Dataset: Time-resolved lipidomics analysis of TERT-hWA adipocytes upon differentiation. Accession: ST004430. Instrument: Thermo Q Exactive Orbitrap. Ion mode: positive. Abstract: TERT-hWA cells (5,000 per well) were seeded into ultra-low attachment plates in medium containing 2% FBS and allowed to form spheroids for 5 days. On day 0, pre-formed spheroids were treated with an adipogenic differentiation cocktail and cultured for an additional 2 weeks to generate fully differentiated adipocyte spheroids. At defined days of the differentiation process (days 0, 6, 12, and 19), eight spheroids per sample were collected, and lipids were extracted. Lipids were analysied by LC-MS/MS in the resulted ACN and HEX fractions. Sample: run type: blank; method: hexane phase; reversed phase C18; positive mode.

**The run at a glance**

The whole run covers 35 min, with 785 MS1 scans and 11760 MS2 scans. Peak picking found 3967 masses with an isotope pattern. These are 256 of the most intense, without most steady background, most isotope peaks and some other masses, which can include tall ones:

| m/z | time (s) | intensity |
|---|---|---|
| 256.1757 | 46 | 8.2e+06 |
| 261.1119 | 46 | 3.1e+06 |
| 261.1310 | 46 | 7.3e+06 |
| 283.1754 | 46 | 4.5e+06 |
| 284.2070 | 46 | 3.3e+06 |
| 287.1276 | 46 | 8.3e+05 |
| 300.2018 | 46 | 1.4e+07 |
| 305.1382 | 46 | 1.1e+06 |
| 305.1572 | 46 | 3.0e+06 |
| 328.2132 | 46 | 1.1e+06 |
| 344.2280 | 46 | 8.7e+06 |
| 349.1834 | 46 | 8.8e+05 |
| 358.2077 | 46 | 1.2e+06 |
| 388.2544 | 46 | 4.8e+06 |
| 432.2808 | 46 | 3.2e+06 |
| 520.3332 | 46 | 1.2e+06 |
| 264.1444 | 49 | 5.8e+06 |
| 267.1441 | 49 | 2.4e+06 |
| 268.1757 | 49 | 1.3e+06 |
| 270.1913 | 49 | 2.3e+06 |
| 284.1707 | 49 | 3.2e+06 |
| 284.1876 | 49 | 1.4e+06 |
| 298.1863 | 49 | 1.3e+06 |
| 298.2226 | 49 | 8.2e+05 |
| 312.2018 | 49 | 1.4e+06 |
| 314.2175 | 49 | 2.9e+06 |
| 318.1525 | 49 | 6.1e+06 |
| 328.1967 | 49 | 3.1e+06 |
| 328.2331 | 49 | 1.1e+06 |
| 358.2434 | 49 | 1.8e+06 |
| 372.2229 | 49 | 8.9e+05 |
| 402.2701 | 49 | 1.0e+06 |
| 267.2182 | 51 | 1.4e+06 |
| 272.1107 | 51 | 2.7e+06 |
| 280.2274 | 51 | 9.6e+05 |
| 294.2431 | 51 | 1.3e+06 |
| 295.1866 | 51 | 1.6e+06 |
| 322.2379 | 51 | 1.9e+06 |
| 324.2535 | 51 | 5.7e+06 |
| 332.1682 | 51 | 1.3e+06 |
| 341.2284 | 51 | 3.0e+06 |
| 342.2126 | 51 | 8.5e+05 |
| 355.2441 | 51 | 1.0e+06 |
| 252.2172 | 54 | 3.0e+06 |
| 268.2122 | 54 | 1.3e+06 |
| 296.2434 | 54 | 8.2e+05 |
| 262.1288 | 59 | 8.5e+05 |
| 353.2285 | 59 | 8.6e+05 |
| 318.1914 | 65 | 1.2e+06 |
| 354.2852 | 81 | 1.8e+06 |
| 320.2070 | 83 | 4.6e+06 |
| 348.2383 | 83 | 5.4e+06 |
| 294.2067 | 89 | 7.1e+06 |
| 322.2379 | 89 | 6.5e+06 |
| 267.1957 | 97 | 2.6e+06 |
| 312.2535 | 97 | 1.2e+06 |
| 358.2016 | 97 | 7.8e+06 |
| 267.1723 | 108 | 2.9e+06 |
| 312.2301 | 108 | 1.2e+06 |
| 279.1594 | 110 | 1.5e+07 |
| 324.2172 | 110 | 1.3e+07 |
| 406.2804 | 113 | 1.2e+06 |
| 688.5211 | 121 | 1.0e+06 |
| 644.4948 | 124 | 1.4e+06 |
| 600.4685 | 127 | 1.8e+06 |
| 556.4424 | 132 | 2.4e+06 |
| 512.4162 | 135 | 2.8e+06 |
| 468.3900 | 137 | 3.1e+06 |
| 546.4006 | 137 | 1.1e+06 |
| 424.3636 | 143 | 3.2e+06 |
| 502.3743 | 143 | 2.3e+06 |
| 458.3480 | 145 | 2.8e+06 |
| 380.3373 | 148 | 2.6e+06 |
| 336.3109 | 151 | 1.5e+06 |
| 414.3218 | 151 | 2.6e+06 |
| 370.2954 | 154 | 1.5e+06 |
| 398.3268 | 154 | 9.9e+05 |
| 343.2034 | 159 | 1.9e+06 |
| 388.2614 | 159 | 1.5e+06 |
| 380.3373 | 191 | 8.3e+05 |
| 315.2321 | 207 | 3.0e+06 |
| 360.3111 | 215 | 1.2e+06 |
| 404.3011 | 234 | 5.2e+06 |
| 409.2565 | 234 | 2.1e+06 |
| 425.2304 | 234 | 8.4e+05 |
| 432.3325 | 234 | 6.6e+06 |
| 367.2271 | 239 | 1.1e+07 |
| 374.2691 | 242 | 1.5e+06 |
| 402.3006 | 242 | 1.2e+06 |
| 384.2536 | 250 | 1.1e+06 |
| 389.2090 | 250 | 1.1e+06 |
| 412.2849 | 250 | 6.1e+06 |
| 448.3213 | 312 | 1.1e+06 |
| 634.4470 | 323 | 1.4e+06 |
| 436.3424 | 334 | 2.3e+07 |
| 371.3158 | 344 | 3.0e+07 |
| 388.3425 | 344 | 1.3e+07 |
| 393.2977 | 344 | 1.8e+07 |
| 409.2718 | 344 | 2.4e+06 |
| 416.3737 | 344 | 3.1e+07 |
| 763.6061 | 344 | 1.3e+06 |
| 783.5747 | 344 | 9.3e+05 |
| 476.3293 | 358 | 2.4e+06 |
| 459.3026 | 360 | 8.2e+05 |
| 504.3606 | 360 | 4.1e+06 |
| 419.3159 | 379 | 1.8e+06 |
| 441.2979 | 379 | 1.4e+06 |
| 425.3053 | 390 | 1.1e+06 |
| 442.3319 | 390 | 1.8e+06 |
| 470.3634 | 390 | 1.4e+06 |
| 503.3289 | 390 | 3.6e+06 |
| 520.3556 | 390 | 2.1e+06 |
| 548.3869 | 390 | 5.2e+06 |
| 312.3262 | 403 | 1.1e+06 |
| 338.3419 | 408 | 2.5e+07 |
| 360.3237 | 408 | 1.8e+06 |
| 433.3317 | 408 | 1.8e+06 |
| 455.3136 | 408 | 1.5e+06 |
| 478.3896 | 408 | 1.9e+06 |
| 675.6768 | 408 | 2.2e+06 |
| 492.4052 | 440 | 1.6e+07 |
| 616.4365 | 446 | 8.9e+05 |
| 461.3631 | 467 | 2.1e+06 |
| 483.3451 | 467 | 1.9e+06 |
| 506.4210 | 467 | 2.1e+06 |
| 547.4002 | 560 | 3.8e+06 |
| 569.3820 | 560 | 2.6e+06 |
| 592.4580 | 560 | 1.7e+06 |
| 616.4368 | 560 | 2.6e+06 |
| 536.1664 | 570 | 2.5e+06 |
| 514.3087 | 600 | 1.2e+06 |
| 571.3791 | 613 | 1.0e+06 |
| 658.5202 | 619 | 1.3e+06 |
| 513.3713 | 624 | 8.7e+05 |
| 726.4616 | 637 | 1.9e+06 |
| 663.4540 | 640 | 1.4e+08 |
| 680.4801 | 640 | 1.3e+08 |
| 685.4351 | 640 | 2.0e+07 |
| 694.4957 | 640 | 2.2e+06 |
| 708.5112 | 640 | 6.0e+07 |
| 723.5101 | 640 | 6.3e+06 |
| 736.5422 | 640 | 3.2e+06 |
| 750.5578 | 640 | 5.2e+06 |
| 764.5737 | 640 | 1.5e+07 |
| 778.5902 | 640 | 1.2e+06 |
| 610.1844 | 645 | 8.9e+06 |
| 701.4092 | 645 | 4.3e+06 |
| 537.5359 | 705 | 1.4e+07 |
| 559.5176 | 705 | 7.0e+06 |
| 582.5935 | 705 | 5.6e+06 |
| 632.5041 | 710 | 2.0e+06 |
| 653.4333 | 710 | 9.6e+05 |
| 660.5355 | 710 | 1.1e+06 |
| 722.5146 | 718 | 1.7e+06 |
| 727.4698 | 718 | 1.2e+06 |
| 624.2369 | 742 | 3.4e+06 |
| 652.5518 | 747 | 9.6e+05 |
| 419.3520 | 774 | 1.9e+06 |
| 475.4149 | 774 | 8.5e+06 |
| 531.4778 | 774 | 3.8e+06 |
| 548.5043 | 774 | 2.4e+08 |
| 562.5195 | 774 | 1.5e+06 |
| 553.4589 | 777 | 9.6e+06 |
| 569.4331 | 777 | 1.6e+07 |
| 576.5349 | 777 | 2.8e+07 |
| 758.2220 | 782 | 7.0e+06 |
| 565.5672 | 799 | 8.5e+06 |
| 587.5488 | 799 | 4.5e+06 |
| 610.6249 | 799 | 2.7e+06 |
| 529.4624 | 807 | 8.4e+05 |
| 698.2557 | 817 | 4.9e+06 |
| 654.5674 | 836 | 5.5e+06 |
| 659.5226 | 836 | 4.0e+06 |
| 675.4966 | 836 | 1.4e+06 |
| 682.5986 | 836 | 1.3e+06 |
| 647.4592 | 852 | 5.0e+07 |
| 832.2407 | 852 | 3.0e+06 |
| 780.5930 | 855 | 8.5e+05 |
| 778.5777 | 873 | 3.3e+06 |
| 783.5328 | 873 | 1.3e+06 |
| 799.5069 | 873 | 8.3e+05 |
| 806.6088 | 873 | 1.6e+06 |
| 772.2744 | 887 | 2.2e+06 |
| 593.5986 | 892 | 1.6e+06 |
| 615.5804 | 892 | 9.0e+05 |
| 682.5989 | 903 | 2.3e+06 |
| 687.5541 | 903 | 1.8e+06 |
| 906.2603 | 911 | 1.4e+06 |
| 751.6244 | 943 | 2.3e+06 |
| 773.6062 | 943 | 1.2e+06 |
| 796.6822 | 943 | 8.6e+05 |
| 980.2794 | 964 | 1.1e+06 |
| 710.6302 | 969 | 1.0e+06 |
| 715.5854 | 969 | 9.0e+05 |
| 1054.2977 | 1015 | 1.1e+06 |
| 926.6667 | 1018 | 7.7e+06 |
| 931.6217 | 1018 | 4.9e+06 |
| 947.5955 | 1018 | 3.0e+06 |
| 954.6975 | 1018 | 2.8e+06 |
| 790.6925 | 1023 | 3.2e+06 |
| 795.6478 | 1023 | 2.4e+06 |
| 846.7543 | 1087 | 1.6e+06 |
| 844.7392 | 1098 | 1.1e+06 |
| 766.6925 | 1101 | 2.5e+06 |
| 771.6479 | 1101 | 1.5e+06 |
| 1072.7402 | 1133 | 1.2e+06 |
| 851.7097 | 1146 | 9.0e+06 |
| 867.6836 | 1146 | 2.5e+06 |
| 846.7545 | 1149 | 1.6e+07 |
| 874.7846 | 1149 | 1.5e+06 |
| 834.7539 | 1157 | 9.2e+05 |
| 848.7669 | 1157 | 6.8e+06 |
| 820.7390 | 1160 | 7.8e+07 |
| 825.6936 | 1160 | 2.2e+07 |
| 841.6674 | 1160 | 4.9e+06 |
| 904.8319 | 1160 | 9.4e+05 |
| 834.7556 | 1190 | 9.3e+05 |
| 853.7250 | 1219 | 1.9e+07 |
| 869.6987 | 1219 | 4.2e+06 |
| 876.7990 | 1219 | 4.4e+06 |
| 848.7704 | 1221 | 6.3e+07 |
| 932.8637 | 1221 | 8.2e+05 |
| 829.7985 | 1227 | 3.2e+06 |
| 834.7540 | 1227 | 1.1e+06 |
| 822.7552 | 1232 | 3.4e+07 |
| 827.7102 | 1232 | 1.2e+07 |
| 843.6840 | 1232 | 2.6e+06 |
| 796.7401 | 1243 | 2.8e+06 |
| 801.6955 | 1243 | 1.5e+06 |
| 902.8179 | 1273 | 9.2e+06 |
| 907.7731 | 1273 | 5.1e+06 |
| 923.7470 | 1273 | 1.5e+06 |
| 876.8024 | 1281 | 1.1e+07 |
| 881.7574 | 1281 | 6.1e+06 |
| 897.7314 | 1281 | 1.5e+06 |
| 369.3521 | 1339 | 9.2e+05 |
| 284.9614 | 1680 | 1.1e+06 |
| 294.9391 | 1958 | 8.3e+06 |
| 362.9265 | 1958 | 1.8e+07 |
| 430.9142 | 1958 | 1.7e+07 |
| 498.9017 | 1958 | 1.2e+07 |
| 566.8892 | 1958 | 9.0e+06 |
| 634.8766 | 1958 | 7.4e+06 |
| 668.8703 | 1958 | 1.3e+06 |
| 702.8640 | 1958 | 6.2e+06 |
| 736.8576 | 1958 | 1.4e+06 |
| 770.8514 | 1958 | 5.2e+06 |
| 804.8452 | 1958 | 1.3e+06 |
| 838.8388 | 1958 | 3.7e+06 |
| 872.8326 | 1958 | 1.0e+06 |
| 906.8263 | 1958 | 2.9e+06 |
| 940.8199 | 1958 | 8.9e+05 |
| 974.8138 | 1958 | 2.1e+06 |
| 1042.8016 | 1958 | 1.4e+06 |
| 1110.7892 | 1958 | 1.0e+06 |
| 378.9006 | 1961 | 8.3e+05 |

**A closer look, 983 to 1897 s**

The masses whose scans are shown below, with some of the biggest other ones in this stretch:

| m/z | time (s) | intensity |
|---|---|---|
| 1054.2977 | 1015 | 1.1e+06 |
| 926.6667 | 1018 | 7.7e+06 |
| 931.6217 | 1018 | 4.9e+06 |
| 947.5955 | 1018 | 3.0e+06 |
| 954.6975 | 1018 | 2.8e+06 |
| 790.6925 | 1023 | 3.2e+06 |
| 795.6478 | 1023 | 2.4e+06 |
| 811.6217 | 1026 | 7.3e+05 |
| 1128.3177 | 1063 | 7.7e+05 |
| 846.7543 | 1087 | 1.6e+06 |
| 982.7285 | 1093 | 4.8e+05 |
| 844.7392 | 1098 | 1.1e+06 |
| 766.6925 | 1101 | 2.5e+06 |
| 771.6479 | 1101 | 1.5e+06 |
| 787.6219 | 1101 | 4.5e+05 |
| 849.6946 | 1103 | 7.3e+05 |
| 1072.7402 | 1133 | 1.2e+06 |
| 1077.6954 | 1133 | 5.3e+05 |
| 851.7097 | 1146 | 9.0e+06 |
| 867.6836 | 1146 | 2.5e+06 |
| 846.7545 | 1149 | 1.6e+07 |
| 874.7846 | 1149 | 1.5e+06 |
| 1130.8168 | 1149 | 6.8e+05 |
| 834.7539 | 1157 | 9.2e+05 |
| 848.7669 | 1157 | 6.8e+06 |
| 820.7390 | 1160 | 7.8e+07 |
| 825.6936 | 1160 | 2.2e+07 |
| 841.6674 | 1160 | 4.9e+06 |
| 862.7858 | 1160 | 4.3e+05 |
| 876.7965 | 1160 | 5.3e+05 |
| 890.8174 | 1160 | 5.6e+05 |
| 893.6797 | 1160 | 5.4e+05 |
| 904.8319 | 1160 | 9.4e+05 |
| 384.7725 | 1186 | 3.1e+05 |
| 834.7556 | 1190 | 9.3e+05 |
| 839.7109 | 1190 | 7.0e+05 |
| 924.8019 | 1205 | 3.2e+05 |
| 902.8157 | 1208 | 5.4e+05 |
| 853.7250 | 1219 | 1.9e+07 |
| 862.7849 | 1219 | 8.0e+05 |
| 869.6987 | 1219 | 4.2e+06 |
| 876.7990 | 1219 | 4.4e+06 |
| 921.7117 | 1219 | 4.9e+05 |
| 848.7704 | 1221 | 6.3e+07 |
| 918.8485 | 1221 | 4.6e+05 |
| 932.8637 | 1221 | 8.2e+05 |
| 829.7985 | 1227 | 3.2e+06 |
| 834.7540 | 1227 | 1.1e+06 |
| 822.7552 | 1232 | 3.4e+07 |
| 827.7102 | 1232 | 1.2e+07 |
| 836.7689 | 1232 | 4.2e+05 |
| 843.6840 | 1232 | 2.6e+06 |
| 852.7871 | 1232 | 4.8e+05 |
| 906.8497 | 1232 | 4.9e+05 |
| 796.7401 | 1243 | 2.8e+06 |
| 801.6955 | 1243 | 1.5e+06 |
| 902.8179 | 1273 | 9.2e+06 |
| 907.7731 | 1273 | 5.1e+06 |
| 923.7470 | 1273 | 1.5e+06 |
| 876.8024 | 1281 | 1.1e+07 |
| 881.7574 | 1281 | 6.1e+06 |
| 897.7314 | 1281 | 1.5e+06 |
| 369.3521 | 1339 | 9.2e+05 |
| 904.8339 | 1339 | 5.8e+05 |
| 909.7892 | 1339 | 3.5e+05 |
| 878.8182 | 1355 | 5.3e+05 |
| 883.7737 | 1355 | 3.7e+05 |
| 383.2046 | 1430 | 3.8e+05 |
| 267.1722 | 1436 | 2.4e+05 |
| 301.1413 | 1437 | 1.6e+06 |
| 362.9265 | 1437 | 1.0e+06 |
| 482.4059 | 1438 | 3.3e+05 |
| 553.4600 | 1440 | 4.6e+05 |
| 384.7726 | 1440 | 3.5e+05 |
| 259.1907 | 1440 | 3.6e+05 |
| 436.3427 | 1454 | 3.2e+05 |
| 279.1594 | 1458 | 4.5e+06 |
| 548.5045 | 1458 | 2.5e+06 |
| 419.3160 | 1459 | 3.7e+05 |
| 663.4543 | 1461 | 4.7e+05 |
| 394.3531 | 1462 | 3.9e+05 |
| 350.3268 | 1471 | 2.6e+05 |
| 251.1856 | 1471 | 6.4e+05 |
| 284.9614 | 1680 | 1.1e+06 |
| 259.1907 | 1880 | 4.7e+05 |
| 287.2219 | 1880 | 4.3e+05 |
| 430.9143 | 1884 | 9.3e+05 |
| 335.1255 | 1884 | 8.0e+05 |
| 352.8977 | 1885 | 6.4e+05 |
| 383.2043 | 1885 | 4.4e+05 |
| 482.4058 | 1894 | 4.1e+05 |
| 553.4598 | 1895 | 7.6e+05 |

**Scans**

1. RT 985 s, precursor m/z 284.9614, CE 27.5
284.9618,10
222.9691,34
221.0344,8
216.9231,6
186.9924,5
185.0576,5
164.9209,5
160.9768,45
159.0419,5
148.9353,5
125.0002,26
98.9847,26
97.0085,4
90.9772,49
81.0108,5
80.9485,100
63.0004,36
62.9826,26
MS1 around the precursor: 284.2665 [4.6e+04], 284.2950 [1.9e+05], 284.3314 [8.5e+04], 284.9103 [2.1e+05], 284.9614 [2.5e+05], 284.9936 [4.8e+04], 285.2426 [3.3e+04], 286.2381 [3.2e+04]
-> Best structure, with high confidence: Tris(2-chloroethyl) phosphate, O=P(OCCCl)(OCCCl)OCCCl (C6H12Cl3O4P, [M+H]+). The spectrum may be mixed.

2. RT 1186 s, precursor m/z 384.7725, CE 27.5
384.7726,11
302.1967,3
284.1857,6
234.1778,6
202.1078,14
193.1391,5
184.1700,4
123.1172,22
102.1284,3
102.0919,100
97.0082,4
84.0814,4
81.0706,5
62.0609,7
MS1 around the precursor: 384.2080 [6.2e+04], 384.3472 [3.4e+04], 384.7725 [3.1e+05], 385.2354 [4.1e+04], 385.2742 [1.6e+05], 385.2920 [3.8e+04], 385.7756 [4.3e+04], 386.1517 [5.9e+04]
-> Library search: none. No formula scored well. By mass alone: 123.1172 C9H15+, 102.0919 C5H12NO+.

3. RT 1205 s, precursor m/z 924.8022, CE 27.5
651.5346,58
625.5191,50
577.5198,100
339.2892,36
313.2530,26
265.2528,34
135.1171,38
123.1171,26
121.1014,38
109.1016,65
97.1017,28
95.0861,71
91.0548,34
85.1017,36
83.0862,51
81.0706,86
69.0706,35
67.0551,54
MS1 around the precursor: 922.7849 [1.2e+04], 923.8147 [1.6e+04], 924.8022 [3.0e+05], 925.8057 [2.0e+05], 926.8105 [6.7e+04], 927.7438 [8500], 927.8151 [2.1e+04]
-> Ion formula probably C57H107NNaO6+. Another ion of the same compound would help confirm this. (p = 0.77).
Assigned peaks: m/z 67.0551 C5H7+; m/z 69.0706 C5H9+; m/z 81.0706 C6H9+; m/z 83.0862 C6H11+; m/z 85.1017 C6H13+; m/z 91.0548 C7H7+; m/z 95.0861 C7H11+; m/z 97.1017 C7H13+; m/z 109.1016 C8H13+; m/z 121.1014 C9H13+; m/z 123.1171 C9H15+; m/z 135.1171 C10H15+; m/z 265.2528 C18H33O+; m/z 313.2530 C22H33O+; m/z 339.2892 C21H39O3+; m/z 577.5198 C37H69O4+; m/z 625.5191 C39H70NaO4+; m/z 651.5346 C41H72NaO4+

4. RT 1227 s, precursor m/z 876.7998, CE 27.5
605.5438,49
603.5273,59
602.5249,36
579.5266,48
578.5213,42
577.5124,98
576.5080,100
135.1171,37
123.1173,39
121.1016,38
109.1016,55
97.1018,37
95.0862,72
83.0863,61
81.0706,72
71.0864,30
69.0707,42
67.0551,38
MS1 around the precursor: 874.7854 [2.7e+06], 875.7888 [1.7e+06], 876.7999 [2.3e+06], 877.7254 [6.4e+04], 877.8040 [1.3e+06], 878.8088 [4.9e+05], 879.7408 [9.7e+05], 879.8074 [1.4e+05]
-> The ion is C55H106NO6+. (p = 1.00).
Assigned peaks: m/z 67.0551 C5H7+; m/z 69.0707 C5H9+; m/z 71.0864 C5H11+; m/z 81.0706 C6H9+; m/z 83.0863 C6H11+; m/z 95.0862 C7H11+; m/z 97.1018 C7H13+; m/z 109.1016 C8H13+; m/z 121.1016 C9H13+; m/z 123.1173 C9H15+; m/z 135.1171 C10H15+

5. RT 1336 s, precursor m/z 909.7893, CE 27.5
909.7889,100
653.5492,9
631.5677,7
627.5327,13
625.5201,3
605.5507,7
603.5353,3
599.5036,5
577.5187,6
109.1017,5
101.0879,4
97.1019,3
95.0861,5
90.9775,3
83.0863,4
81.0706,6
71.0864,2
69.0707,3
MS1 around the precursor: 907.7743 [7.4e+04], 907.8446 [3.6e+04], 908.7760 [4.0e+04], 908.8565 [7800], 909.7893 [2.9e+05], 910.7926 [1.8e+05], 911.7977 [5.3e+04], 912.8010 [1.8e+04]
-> Ion formula probably C57H106NaO6+.
Assigned peaks: m/z 69.0707 C5H9+; m/z 71.0864 C5H11+; m/z 81.0706 C6H9+; m/z 83.0863 C6H11+; m/z 95.0861 C7H11+; m/z 97.1019 C7H13+; m/z 109.1017 C8H13+; m/z 627.5327 C39H72NaO4+; m/z 631.5677 C41H75O4+; m/z 653.5492 C41H74NaO4+; m/z 909.7889 precursor

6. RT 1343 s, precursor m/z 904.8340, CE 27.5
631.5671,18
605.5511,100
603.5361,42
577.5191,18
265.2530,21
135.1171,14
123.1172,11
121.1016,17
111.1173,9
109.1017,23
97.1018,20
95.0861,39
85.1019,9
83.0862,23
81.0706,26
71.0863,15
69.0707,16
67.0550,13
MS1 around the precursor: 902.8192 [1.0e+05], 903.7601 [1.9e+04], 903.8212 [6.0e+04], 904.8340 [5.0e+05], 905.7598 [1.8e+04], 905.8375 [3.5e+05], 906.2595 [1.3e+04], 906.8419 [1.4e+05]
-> [M+NH4]+ of TG 54:2, C57H106O6 (rule-based lipid annotation).
Assigned peaks: m/z 67.0550 C5H7+; m/z 69.0707 C5H9+; m/z 71.0863 C5H11+; m/z 81.0706 C6H9+; m/z 83.0862 C6H11+; m/z 85.1019 C6H13+; m/z 95.0861 C7H11+; m/z 97.1018 C7H13+; m/z 109.1017 C8H13+; m/z 111.1173 C8H15+; m/z 121.1016 C9H13+; m/z 123.1172 C9H15+; m/z 135.1171 C10H15+; m/z 265.2530 C18H33O+; m/z 577.5191 C37H69O4+; m/z 603.5361 C39H71O4+; m/z 605.5511 C39H73O4+; m/z 631.5671 C41H75O4+

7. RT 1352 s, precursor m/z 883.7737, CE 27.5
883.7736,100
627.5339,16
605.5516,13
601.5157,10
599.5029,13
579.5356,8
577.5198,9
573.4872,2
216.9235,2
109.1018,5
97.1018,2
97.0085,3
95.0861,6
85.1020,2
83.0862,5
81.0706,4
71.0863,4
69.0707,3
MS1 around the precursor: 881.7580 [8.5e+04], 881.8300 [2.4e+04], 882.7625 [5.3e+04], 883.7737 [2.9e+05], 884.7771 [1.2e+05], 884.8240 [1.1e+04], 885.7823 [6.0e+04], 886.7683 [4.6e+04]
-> C55H104NaO6+; most likely C55H104O6 as [M+Na]+. No structure assigned. (p = 0.93).
Assigned peaks: m/z 69.0707 C5H9+; m/z 71.0863 C5H11+; m/z 81.0706 C6H9+; m/z 83.0862 C6H11+; m/z 85.1020 C6H13+; m/z 95.0861 C7H11+; m/z 97.1018 C7H13+; m/z 109.1018 C8H13+; m/z 573.4872 C35H66NaO4+; m/z 577.5198 C37H69O4+; m/z 579.5356 C37H71O4+; m/z 599.5029 C37H68NaO4+; m/z 605.5516 C39H73O4+; m/z 627.5339 C39H72NaO4+; m/z 883.7736 precursor

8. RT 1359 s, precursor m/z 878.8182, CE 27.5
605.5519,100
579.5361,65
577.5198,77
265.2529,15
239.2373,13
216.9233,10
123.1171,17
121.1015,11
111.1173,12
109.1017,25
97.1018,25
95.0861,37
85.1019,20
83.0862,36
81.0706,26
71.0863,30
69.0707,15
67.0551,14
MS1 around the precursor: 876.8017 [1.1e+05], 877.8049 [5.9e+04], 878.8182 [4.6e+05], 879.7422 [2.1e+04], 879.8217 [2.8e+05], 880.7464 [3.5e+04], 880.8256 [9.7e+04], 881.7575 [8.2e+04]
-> Appears at about the same time as scan 7, and together they fit one molecule, C55H104O6, as [M+Na]+ there and [M+NH4]+ here. triacylglycerol; TG 52:1; C55H104O6; [M+NH4]+.
Assigned peaks: m/z 67.0551 C5H7+; m/z 69.0707 C5H9+; m/z 71.0863 C5H11+; m/z 81.0706 C6H9+; m/z 83.0862 C6H11+; m/z 85.1019 C6H13+; m/z 95.0861 C7H11+; m/z 97.1018 C7H13+; m/z 109.1017 C8H13+; m/z 111.1173 C8H15+; m/z 121.1015 C9H13+; m/z 123.1171 C9H15+; m/z 239.2373 C16H31O+; m/z 265.2529 C18H33O+; m/z 577.5198 C37H69O4+; m/z 579.5361 C37H71O4+; m/z 605.5519 C39H73O4+

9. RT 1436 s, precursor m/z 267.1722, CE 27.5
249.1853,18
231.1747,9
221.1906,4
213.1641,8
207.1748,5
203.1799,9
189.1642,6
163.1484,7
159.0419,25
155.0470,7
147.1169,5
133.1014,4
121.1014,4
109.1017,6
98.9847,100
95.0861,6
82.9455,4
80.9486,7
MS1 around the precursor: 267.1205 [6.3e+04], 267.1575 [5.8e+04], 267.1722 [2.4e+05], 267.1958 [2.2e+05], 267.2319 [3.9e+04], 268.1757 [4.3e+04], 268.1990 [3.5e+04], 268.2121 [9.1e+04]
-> Tentatively Tributyl phosphate, CCCCOP(=O)(OCCCC)OCCCC (C12H27O4P, [M+H]+). A better scan would help confirm this. (p = 0.55) The spectrum may be mixed.
Assigned peaks: m/z 95.0861 C7H11+; m/z 98.9847 H4O4P+; m/z 109.1017 C8H13+; m/z 133.1014 C10H13+; m/z 147.1169 C11H15+; m/z 155.0470 C4H12O4P+; m/z 163.1484 C12H19+
Candidates for C12H27O4P [M+H]+, with the chance of each: 0.55 Tributyl phosphate, CCCCOP(=O)(OCCCC)OCCCC; 0.05 Triisobutyl phosphate, CC(C)COP(=O)(OCC(C)C)OCC(C)C; 0.40 other

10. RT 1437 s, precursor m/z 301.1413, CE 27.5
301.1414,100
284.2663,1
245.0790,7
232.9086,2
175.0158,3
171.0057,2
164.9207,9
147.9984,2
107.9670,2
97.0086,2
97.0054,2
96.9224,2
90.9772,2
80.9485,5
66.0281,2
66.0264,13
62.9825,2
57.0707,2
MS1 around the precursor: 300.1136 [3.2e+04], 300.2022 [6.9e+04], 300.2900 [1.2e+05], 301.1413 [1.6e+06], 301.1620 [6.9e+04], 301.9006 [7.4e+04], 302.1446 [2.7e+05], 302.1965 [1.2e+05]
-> Ion formula probably C16H22NaO4+.

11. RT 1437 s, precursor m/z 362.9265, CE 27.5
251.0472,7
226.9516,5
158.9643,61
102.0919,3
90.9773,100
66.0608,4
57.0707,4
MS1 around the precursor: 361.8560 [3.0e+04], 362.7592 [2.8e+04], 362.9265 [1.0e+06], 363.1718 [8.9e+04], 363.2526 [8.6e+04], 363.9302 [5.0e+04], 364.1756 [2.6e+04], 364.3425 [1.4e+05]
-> Likely salt cluster ion. (p = 0.94)

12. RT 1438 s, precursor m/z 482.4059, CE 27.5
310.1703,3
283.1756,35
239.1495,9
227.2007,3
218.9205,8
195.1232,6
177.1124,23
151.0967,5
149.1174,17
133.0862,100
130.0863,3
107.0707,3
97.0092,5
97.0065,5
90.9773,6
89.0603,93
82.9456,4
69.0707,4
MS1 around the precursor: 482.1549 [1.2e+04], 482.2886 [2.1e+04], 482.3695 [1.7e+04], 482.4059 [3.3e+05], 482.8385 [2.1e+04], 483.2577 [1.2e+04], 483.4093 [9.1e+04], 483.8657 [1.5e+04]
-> C25H56NO7+; most likely C25H52O7 as [M+NH4]+. No structure assigned. (p = 0.89).
Assigned peaks: m/z 149.1174 C7H17O3+; m/z 151.0967 C6H15O4+; m/z 195.1232 C8H19O5+; m/z 239.1495 C10H23O6+; m/z 283.1756 C12H27O7+
Candidates for C25H52O7 [M+NH4]+, with the chance of each: 0.27 CCCCCCCCCCCCCOCCOCCOCCOCCOCCOCCO; 0.08 CCCCCCCCCCCC(C)OCCOCCOCCOCCOCCOCCO (in silico); 0.65 other

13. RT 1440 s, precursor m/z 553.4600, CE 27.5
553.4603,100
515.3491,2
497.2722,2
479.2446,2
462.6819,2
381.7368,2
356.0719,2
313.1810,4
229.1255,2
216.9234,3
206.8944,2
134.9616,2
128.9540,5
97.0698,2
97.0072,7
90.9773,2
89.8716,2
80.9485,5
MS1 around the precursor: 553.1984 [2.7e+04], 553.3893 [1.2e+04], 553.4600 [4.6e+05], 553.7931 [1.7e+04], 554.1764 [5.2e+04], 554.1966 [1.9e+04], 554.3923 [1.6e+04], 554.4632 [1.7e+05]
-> The ion is C35H62NaO3+. Another ion of the same compound would help confirm this.

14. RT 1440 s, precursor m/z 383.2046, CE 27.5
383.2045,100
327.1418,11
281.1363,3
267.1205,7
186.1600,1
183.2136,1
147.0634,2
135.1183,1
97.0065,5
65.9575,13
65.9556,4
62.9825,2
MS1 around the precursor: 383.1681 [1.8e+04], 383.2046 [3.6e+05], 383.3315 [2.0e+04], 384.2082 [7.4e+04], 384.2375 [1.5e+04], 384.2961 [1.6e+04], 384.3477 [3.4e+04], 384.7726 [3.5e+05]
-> The ion is C18H32NaO7+.

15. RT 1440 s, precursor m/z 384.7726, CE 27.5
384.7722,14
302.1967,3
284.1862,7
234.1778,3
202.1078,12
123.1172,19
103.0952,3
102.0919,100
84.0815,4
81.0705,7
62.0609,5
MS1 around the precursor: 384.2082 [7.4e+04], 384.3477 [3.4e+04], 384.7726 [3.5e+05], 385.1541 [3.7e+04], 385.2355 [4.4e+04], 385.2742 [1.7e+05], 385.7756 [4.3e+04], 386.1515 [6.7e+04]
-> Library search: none. No formula scored well. By mass alone: 123.1172 C9H15+, 102.0919 C5H12NO+.

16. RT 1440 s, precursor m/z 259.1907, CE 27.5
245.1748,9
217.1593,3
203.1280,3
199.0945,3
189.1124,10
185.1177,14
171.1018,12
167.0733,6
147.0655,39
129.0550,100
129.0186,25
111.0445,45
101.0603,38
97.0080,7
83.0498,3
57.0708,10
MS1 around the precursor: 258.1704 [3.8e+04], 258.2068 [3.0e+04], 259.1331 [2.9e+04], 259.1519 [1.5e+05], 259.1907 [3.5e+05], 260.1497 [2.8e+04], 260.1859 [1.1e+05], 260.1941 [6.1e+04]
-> C14H27O4+; most likely C14H26O4 as [M+H]+. No structure assigned. (p = 1.00).
Assigned peaks: m/z 57.0708 C4H9+; m/z 101.0603 C5H9O2+; m/z 111.0445 C6H7O2+; m/z 129.0550 C6H9O3+; m/z 147.0655 C6H11O4+; m/z 171.1018 C9H15O3+ loss of C5H12O; m/z 185.1177 C10H17O3+ loss of C4H10O; m/z 189.1124 C9H17O4+ loss of C5H10; m/z 245.1748 C13H25O4+ loss of CH2

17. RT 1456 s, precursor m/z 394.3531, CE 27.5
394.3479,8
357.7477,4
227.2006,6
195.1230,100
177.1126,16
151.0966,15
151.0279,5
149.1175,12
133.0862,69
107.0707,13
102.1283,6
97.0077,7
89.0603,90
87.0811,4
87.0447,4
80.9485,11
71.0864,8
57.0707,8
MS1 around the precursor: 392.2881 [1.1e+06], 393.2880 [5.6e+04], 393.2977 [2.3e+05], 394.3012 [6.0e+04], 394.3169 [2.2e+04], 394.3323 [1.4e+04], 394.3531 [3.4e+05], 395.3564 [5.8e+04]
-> C21H48NO5+; most likely C21H44O5 as [M+NH4]+. No structure assigned. (p = 0.96).
Assigned peaks: m/z 57.0707 C4H9+; m/z 71.0864 C5H11+; m/z 87.0447 C4H7O2+; m/z 87.0811 C5H11O+; m/z 107.0707 C4H11O3+; m/z 149.1175 C7H17O3+; m/z 151.0966 C6H15O4+; m/z 195.1230 C8H19O5+
Candidates for C21H44O5 [M+NH4]+, with the chance of each: 0.13 2-[2-[2-(2-tridecoxyethoxy)ethoxy]ethoxy]ethanol, CCCCCCCCCCCCCOCCOCCOCCOCCO; 0.06 2-[2-[2-(2-tridecan-7-yloxyethoxy)ethoxy]ethoxy]ethanol, CCCCCCC(CCCCCC)OCCOCCOCCOCCO; 0.04 CCCCCCCCCCCC(C)OCCOCCOCCOCCO (in silico); 0.77 other

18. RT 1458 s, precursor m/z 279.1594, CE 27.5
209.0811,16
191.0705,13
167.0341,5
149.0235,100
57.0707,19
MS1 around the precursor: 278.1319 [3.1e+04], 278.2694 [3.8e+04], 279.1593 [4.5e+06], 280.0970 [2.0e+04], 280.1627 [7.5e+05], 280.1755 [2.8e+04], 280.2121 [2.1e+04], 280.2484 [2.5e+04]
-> C16H23O4+; most likely C16H22O4 as [M+H]+. No structure assigned. (p = 0.96).
Assigned peaks: m/z 57.0707 C4H9+; m/z 149.0235 C8H5O3+; m/z 167.0341 C8H7O4+; m/z 191.0705 C11H11O3+ loss of C5H12O; m/z 209.0811 C11H13O4+ loss of C5H10
Candidates for C16H22O4 [M+H]+, with the chance of each: 0.06 2-O-pentan-2-yl 1-O-propyl benzene-1,2-dicarboxylate, CCCOC(=O)c1ccccc1C(=O)OC(C)CCC; 0.04 Dibutyl phthalate, CCCCOC(=O)c1ccccc1C(=O)OCCCC; 0.03 Diisobutyl phthalate, CC(C)COC(=O)c1ccccc1C(=O)OCC(C)C; 0.87 other

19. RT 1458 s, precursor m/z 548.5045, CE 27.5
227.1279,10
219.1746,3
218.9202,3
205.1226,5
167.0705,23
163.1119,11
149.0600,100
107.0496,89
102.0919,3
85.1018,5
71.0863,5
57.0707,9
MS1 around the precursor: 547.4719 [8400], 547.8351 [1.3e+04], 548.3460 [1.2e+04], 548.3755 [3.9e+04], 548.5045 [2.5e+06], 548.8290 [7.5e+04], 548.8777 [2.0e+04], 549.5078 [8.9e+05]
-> The ion is C35H66NO3+. (p = 0.99).
Assigned peaks: m/z 57.0707 C4H9+; m/z 71.0863 C5H11+; m/z 85.1018 C6H13+; m/z 107.0496 C7H7O+; m/z 149.0600 C9H9O2+; m/z 163.1119 C11H15O+; m/z 167.0705 C9H11O3+; m/z 205.1226 C13H17O2+

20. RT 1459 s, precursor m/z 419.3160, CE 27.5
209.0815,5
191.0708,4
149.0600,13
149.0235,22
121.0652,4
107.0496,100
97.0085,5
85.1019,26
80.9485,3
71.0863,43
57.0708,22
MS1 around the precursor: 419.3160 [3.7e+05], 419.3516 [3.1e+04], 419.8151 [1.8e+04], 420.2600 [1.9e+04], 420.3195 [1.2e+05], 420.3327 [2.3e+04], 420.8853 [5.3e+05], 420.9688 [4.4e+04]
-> C26H43O4+; most likely C26H42O4 as [M+H]+. No structure assigned. (p = 0.98).
Assigned peaks: m/z 57.0708 C4H9+; m/z 71.0863 C5H11+; m/z 85.1019 C6H13+; m/z 107.0496 C7H7O+; m/z 121.0652 C8H9O+; m/z 149.0235 C8H5O3+; m/z 149.0600 C9H9O2+; m/z 191.0708 C11H11O3+; m/z 209.0815 C11H13O4+

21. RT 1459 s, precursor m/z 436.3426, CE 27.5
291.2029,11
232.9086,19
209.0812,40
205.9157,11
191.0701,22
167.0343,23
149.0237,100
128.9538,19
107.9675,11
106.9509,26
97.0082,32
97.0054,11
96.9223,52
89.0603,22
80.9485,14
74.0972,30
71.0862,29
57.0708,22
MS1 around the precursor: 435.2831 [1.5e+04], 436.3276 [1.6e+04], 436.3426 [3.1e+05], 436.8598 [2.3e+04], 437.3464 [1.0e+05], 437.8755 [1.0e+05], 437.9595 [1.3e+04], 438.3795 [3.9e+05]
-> The ion is C26H46NO4+. (p = 0.95).
Assigned peaks: m/z 57.0708 C4H9+; m/z 71.0862 C5H11+; m/z 149.0237 C8H5O3+; m/z 167.0343 C8H7O4+; m/z 191.0701 C11H11O3+; m/z 209.0812 C11H13O4+

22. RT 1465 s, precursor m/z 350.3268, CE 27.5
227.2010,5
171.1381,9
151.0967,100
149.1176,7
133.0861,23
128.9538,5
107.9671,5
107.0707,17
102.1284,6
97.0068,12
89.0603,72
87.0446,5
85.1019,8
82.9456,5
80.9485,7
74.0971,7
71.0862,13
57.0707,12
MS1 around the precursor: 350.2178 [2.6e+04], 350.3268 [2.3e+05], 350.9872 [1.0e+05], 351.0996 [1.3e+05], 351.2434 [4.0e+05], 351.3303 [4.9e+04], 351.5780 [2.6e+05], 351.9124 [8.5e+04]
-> C19H44NO4+; most likely C19H40O4 as [M+NH4]+. No structure assigned. (p = 0.93). Likely class: Organooxygen compounds.
Assigned peaks: m/z 57.0707 C4H9+; m/z 71.0862 C5H11+; m/z 85.1019 C6H13+; m/z 87.0446 C4H7O2+; m/z 107.0707 C4H11O3+; m/z 149.1176 C7H17O3+; m/z 151.0967 C6H15O4+; m/z 171.1381 C10H19O2+
Candidates for C19H40O4 [M+NH4]+, with the chance of each: 0.50 2-[2-(2-tridecoxyethoxy)ethoxy]ethanol, CCCCCCCCCCCCCOCCOCCOCCO; 0.07 2-[2-(2-tridecan-2-yloxyethoxy)ethoxy]ethanol, CCCCCCCCCCCC(C)OCCOCCOCCO; 0.03 2-[2-[2-(11-methyldodecoxy)ethoxy]ethoxy]ethanol, CC(C)CCCCCCCCCCOCCOCCOCCO; 0.40 other

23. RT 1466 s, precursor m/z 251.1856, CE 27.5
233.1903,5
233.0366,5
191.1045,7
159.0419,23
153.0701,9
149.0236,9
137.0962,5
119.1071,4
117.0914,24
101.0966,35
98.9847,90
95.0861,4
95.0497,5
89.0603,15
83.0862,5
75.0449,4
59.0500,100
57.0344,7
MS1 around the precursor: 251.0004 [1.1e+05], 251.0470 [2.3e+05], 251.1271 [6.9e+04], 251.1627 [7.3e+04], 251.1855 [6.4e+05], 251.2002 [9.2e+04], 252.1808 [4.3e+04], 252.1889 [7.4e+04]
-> C12H27O5+; most likely C12H26O5 as [M+H]+. No structure assigned. (p = 0.98).
Assigned peaks: m/z 57.0344 C3H5O+; m/z 59.0500 C3H7O+; m/z 75.0449 C3H7O2+; m/z 83.0862 C6H11+; m/z 89.0603 C4H9O2+; m/z 95.0497 C6H7O+; m/z 101.0966 C6H13O+; m/z 117.0914 C6H13O2+; m/z 137.0962 C9H13O+
Candidates for C12H26O5 [M+H]+, with the chance of each: 0.31 Tetrapropylene glycol, CC(O)COC(C)COC(C)COC(C)CO; 0.06 1-[2-[2-(2-hydroxypropoxy)propoxy]propoxy]propan-2-ol, CC(O)COCC(C)OCC(C)OCC(C)O; 0.05 3-[3-[3-(3-hydroxypropoxy)propoxy]propoxy]propan-1-ol, OCCCOCCCOCCCOCCCO; 0.03 CC(O)COC(C)COCC(C)OCC(C)O; 0.55 other

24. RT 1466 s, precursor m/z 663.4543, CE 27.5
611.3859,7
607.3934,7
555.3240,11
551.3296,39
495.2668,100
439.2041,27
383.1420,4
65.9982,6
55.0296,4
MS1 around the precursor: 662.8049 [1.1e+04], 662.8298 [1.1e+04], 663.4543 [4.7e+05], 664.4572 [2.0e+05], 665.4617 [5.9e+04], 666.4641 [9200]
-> [M+H]+, C42H63O4P, CC(C)(C)c1ccc(OP(=O)(Oc2ccc(C(C)(C)C)cc2C(C)(C)C)Oc2ccc(C(C)(C)C)cc2C(C)(C)C)c(C(C)(C)C)c1, Tris(2,4-di-tert-butylphenyl)phosphate [level 2].
Assigned peaks: m/z 383.1420 C22H24O4P+; m/z 439.2041 C26H32O4P+; m/z 495.2668 C30H40O4P+; m/z 551.3296 C34H48O4P+; m/z 607.3934 C38H56O4P+ loss of C4H8

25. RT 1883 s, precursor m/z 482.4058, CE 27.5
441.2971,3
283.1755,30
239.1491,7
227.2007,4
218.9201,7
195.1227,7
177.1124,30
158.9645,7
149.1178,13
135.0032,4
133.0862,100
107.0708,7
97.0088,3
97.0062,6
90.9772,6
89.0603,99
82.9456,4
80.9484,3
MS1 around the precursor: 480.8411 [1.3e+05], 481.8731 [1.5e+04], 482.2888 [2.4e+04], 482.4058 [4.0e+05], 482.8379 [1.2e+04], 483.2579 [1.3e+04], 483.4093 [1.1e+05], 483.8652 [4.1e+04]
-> C25H56NO7+; most likely C25H52O7 as [M+NH4]+. No structure assigned. (p = 0.90). Likely class: Organooxygen compounds.
Assigned peaks: m/z 107.0708 C4H11O3+; m/z 149.1178 C7H17O3+; m/z 195.1227 C8H19O5+; m/z 227.2007 C14H27O2+; m/z 239.1491 C10H23O6+; m/z 283.1755 C12H27O7+
Candidates for C25H52O7 [M+NH4]+, with the chance of each: 0.27 CCCCCCCCCCCCCOCCOCCOCCOCCOCCOCCO; 0.08 CCCCCCCCCCCC(C)OCCOCCOCCOCCOCCOCCO (in silico); 0.65 other

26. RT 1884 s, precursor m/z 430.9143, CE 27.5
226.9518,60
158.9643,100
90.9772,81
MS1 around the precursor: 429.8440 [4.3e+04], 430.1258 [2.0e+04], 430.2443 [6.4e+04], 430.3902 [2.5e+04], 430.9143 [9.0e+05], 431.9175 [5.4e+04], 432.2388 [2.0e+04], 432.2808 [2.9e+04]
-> Likely salt cluster ion. (p = 0.84)

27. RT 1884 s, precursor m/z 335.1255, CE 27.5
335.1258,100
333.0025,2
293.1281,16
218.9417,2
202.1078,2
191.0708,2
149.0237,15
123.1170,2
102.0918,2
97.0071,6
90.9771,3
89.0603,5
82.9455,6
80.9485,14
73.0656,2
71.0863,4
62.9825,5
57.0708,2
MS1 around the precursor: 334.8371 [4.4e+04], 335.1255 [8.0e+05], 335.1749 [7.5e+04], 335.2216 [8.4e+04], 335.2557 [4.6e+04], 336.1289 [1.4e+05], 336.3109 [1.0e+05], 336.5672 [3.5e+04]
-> The ion is C19H20NaO4+. Another ion of the same compound would help confirm this.

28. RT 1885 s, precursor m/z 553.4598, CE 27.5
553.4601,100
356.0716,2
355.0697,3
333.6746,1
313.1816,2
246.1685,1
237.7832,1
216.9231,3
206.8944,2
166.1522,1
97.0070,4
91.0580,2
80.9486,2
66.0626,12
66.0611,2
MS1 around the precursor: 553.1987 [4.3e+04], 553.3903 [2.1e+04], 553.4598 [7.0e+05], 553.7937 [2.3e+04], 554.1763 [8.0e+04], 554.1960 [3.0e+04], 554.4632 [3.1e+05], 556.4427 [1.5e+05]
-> The ion is C35H62NaO3+. Another ion of the same compound would help confirm this.

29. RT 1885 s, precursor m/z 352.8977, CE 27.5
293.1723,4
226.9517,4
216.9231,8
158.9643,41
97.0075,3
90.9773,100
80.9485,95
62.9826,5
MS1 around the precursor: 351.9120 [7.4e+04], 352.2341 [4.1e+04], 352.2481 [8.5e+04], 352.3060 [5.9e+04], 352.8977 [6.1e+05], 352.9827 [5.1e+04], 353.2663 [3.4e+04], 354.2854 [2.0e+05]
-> Likely inorganic or metal-containing ion. (p = 0.80)

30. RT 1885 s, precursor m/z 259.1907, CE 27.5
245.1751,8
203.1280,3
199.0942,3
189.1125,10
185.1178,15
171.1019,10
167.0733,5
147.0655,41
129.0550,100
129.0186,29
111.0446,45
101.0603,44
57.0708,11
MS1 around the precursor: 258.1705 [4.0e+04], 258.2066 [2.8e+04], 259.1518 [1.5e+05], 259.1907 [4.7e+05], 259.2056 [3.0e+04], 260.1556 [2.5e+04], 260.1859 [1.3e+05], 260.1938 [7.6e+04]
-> C14H27O4+; most likely C14H26O4 as [M+H]+. No structure assigned. (p = 1.00).
Assigned peaks: m/z 57.0708 C4H9+; m/z 101.0603 C5H9O2+; m/z 111.0446 C6H7O2+; m/z 129.0550 C6H9O3+; m/z 147.0655 C6H11O4+; m/z 171.1019 C9H15O3+ loss of C5H12O; m/z 185.1178 C10H17O3+ loss of C4H10O; m/z 189.1125 C9H17O4+ loss of C5H10; m/z 245.1751 C13H25O4+ loss of CH2

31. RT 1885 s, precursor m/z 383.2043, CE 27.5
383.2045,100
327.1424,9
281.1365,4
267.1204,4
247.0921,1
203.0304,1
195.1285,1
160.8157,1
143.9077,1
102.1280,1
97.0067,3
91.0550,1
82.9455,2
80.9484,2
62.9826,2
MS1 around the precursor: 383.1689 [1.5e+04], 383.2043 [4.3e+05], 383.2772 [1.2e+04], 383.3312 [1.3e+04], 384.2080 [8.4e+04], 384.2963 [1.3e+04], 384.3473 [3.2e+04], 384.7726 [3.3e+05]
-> Likely Tributyl citrate, CCCCOC(=O)CC(O)(CC(=O)OCCCC)C(=O)OCCCC (C18H32O7, [M+Na]+). A better scan would help confirm this. (p = 0.82).
Assigned peaks: m/z 91.0550 C7H7+; m/z 267.1204 C12H20NaO5+; m/z 281.1365 C13H22NaO5+; m/z 327.1424 C14H24NaO7+ loss of C4H8; m/z 383.2045 precursor
Candidates for C18H32O7 [M+Na]+, with the chance of each: 0.82 Tributyl citrate, CCCCOC(=O)CC(O)(CC(=O)OCCCC)C(=O)OCCCC; 0.05 tris(2-methylpropyl) 2-hydroxypropane-1,2,3-tricarboxylate, CC(C)COC(=O)CC(O)(CC(=O)OCC(C)C)C(=O)OCC(C)C; 0.13 other

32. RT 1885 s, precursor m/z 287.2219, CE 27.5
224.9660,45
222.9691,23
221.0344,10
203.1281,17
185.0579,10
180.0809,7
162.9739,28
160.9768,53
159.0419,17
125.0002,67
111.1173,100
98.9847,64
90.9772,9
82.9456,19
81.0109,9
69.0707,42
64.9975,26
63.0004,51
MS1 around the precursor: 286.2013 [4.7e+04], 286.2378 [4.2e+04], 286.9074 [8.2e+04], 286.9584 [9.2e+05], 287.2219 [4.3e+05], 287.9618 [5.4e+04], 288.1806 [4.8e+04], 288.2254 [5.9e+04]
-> C16H31O4+; most likely C16H30O4 as [M+H]+. No structure assigned. Some main peaks are unassigned, so the spectrum may be mixed. The spectrum may be mixed.

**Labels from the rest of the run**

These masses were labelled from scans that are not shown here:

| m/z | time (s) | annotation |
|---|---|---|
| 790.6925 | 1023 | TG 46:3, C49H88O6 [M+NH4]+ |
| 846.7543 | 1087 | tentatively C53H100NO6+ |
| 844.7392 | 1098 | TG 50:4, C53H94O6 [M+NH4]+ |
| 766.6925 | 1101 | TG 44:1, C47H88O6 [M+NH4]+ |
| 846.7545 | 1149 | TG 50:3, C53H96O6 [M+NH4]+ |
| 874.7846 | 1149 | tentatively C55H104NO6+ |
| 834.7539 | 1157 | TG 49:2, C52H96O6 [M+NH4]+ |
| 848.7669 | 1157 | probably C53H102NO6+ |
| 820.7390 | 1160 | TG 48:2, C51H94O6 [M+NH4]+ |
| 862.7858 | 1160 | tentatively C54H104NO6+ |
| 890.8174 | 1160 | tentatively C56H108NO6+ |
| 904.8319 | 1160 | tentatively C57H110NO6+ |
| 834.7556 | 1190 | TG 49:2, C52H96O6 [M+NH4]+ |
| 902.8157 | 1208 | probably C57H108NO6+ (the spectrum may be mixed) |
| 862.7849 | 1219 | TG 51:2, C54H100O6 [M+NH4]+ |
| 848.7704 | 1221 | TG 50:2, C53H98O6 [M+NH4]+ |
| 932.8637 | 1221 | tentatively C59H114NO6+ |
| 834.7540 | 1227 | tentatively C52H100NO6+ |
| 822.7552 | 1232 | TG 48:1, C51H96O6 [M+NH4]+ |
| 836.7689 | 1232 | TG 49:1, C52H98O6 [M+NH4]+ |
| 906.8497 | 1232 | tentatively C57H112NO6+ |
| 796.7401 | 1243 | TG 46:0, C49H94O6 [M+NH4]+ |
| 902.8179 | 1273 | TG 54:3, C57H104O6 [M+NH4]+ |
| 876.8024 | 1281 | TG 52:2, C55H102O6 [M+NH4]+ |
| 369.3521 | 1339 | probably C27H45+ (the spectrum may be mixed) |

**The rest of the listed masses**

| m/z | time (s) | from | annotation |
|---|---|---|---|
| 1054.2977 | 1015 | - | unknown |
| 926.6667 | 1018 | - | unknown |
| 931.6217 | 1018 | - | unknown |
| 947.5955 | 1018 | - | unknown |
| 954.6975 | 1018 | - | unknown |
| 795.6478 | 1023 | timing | probably [M+Na]+ of the molecule that gives 790.6925 (TG 46:3) |
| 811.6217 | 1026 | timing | probably [M+K]+ of the molecule that gives 790.6925 (TG 46:3) |
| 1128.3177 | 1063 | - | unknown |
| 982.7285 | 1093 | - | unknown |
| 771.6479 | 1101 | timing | probably [M+Na]+ of the molecule that gives 766.6925 (TG 44:1) |
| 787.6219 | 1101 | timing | probably [M+K]+ of the molecule that gives 766.6925 (TG 44:1) |
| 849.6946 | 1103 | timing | probably [M+Na]+ of the molecule that gives 844.7392 (TG 50:4) |
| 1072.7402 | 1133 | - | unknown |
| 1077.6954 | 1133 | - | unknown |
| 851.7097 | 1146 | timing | probably [M+Na]+ of the molecule that gives 846.7545 (TG 50:3) |
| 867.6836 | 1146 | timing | probably [M+K]+ of the molecule that gives 846.7545 (TG 50:3) |
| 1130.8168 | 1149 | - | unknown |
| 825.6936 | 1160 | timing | probably [M+Na]+ of the molecule that gives 820.7390 (TG 48:2) |
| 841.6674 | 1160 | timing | probably [M+K]+ of the molecule that gives 820.7390 (TG 48:2) |
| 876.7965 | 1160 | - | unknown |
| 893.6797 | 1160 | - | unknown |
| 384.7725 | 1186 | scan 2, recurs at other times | unknown (perhaps background, or a peak's tail) |
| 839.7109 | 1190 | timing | probably [M+Na]+ of the molecule that gives 834.7556 (TG 49:2) |
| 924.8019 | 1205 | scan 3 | tentatively C57H107NNaO6+ |
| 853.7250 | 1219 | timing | probably [M+Na]+ of the molecule that gives 848.7704 (TG 50:2) |
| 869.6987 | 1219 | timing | probably [M+K]+ of the molecule that gives 848.7704 (TG 50:2) |
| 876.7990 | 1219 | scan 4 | C55H106NO6+ |
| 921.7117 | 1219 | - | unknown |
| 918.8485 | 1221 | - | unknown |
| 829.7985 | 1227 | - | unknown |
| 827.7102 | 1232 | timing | probably [M+Na]+ of the molecule that gives 822.7552 (TG 48:1) |
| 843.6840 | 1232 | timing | probably [M+K]+ of the molecule that gives 822.7552 (TG 48:1) |
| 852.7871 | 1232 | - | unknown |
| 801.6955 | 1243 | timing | probably [M+Na]+ of the molecule that gives 796.7401 (TG 46:0) |
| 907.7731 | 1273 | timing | probably [M+Na]+ of the molecule that gives 902.8179 (TG 54:3) |
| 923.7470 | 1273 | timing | probably [M+K]+ of the molecule that gives 902.8179 (TG 54:3) |
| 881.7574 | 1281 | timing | probably [M+Na]+ of the molecule that gives 876.8024 (TG 52:2) |
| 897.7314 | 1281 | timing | probably [M+K]+ of the molecule that gives 876.8024 (TG 52:2) |
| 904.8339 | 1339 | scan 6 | TG 54:2, C57H106O6 [M+NH4]+ |
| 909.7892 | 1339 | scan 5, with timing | probably [M+Na]+ of the molecule that gives 904.8339 (TG 54:2) |
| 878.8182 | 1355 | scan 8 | TG 52:1, C55H104O6 [M+NH4]+ |
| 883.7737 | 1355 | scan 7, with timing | probably [M+Na]+ of the molecule that gives 878.8182 (TG 52:1) |
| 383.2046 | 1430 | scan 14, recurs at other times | probably C18H32NaO7+ (perhaps background, or a peak's tail) |
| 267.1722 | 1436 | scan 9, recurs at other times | tentatively Tributyl phosphate, C12H27O4P [M+H]+ (the spectrum may be mixed), usually a lab contaminant (perhaps background, or a peak's tail) |
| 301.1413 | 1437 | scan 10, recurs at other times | tentatively C16H22NaO4+ (perhaps background, or a peak's tail) |
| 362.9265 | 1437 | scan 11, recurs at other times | probably a salt cluster ion (perhaps background, or a peak's tail) |
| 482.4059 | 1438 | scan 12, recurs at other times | probably C25H52O7 [M+NH4]+ (perhaps background, or a peak's tail) |
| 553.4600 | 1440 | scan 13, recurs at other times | probably C35H62NaO3+ (perhaps background, or a peak's tail) |
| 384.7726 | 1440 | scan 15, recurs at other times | unknown (perhaps background, or a peak's tail) |
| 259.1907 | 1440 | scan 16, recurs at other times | probably C14H26O4 [M+H]+ (perhaps background, or a peak's tail) |
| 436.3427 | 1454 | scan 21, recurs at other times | C26H46NO4+ (perhaps background, or a peak's tail) |
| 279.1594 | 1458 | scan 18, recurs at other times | probably C16H22O4 [M+H]+ (perhaps background, or a peak's tail) |
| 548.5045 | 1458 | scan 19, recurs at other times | C35H66NO3+ (perhaps background, or a peak's tail) |
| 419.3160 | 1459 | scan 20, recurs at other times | probably C26H42O4 [M+H]+ (perhaps background, or a peak's tail) |
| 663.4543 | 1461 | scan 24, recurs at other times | putatively Tris(2,4-di-tert-butylphenyl)phosphate, C42H63O4P [M+H]+, usually a lab contaminant (perhaps background, or a peak's tail) |
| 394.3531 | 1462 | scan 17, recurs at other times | probably C21H44O5 [M+NH4]+ (perhaps background, or a peak's tail) |
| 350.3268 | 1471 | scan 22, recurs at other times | probably C19H40O4 [M+NH4]+ (perhaps background, or a peak's tail) |
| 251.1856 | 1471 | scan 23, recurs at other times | probably C12H26O5 [M+H]+ (perhaps background, or a peak's tail) |
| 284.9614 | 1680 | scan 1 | likely Tris(2-chloroethyl) phosphate, C6H12Cl3O4P [M+H]+ (the spectrum may be mixed), usually a lab contaminant |
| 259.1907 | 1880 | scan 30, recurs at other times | probably C14H26O4 [M+H]+ (perhaps background, or a peak's tail) |
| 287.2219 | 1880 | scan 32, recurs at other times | probably C16H30O4 [M+H]+ (the spectrum may be mixed) (perhaps background, or a peak's tail) |
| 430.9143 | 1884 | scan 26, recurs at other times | probably a salt cluster ion (perhaps background, or a peak's tail) |
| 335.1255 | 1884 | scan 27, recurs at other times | probably C19H20NaO4+ (perhaps background, or a peak's tail) |
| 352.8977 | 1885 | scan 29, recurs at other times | probably an inorganic or metal-containing ion (perhaps background, or a peak's tail) |
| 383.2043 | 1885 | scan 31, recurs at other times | likely Tributyl citrate, C18H32O7 [M+Na]+, usually a lab contaminant (perhaps background, or a peak's tail) |
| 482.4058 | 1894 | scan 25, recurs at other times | probably C25H52O7 [M+NH4]+ (perhaps background, or a peak's tail) |
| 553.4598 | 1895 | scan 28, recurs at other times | probably C35H62NaO3+ (perhaps background, or a peak's tail) |

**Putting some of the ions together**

- At 1023 s, 3 masses probably come from one molecule, TG 46:3 (C49H88O6): 790.6925 [M+NH4]+, 795.6478 [M+Na]+ and 811.6217 [M+K]+.
- At 1098 s, 2 masses probably come from one molecule, TG 50:4 (C53H94O6): 844.7392 [M+NH4]+ and 849.6946 [M+Na]+.
- At 1101 s, 3 masses probably come from one molecule, TG 44:1 (C47H88O6): 766.6925 [M+NH4]+, 771.6479 [M+Na]+ and 787.6219 [M+K]+.
- At 1149 s, 3 masses probably come from one molecule, TG 50:3 (C53H96O6): 846.7545 [M+NH4]+, 851.7097 [M+Na]+ and 867.6836 [M+K]+.
- At 1160 s, 3 masses probably come from one molecule, TG 48:2 (C51H94O6): 820.7390 [M+NH4]+, 825.6936 [M+Na]+ and 841.6674 [M+K]+.
- At 1190 s, 2 masses probably come from one molecule, TG 49:2 (C52H96O6): 834.7556 [M+NH4]+ and 839.7109 [M+Na]+.
- At 1221 s, 3 masses probably come from one molecule, TG 50:2 (C53H98O6): 848.7704 [M+NH4]+, 853.7250 [M+Na]+ and 869.6987 [M+K]+.
- At 1232 s, 3 masses probably come from one molecule, TG 48:1 (C51H96O6): 822.7552 [M+NH4]+, 827.7102 [M+Na]+ and 843.6840 [M+K]+.
- At 1243 s, 2 masses probably come from one molecule, TG 46:0 (C49H94O6): 796.7401 [M+NH4]+ and 801.6955 [M+Na]+.
- At 1273 s, 3 masses probably come from one molecule, TG 54:3 (C57H104O6): 902.8179 [M+NH4]+, 907.7731 [M+Na]+ and 923.7470 [M+K]+.
- At 1281 s, 3 masses probably come from one molecule, TG 52:2 (C55H102O6): 876.8024 [M+NH4]+, 881.7574 [M+Na]+ and 897.7314 [M+K]+.
- At 1339 s, 2 masses probably come from one molecule, TG 54:2 (C57H106O6): 904.8339 [M+NH4]+ and 909.7892 [M+Na]+.
- At 1355 s, 2 masses probably come from one molecule, TG 52:1 (C55H104O6): 878.8182 [M+NH4]+ and 883.7737 [M+Na]+.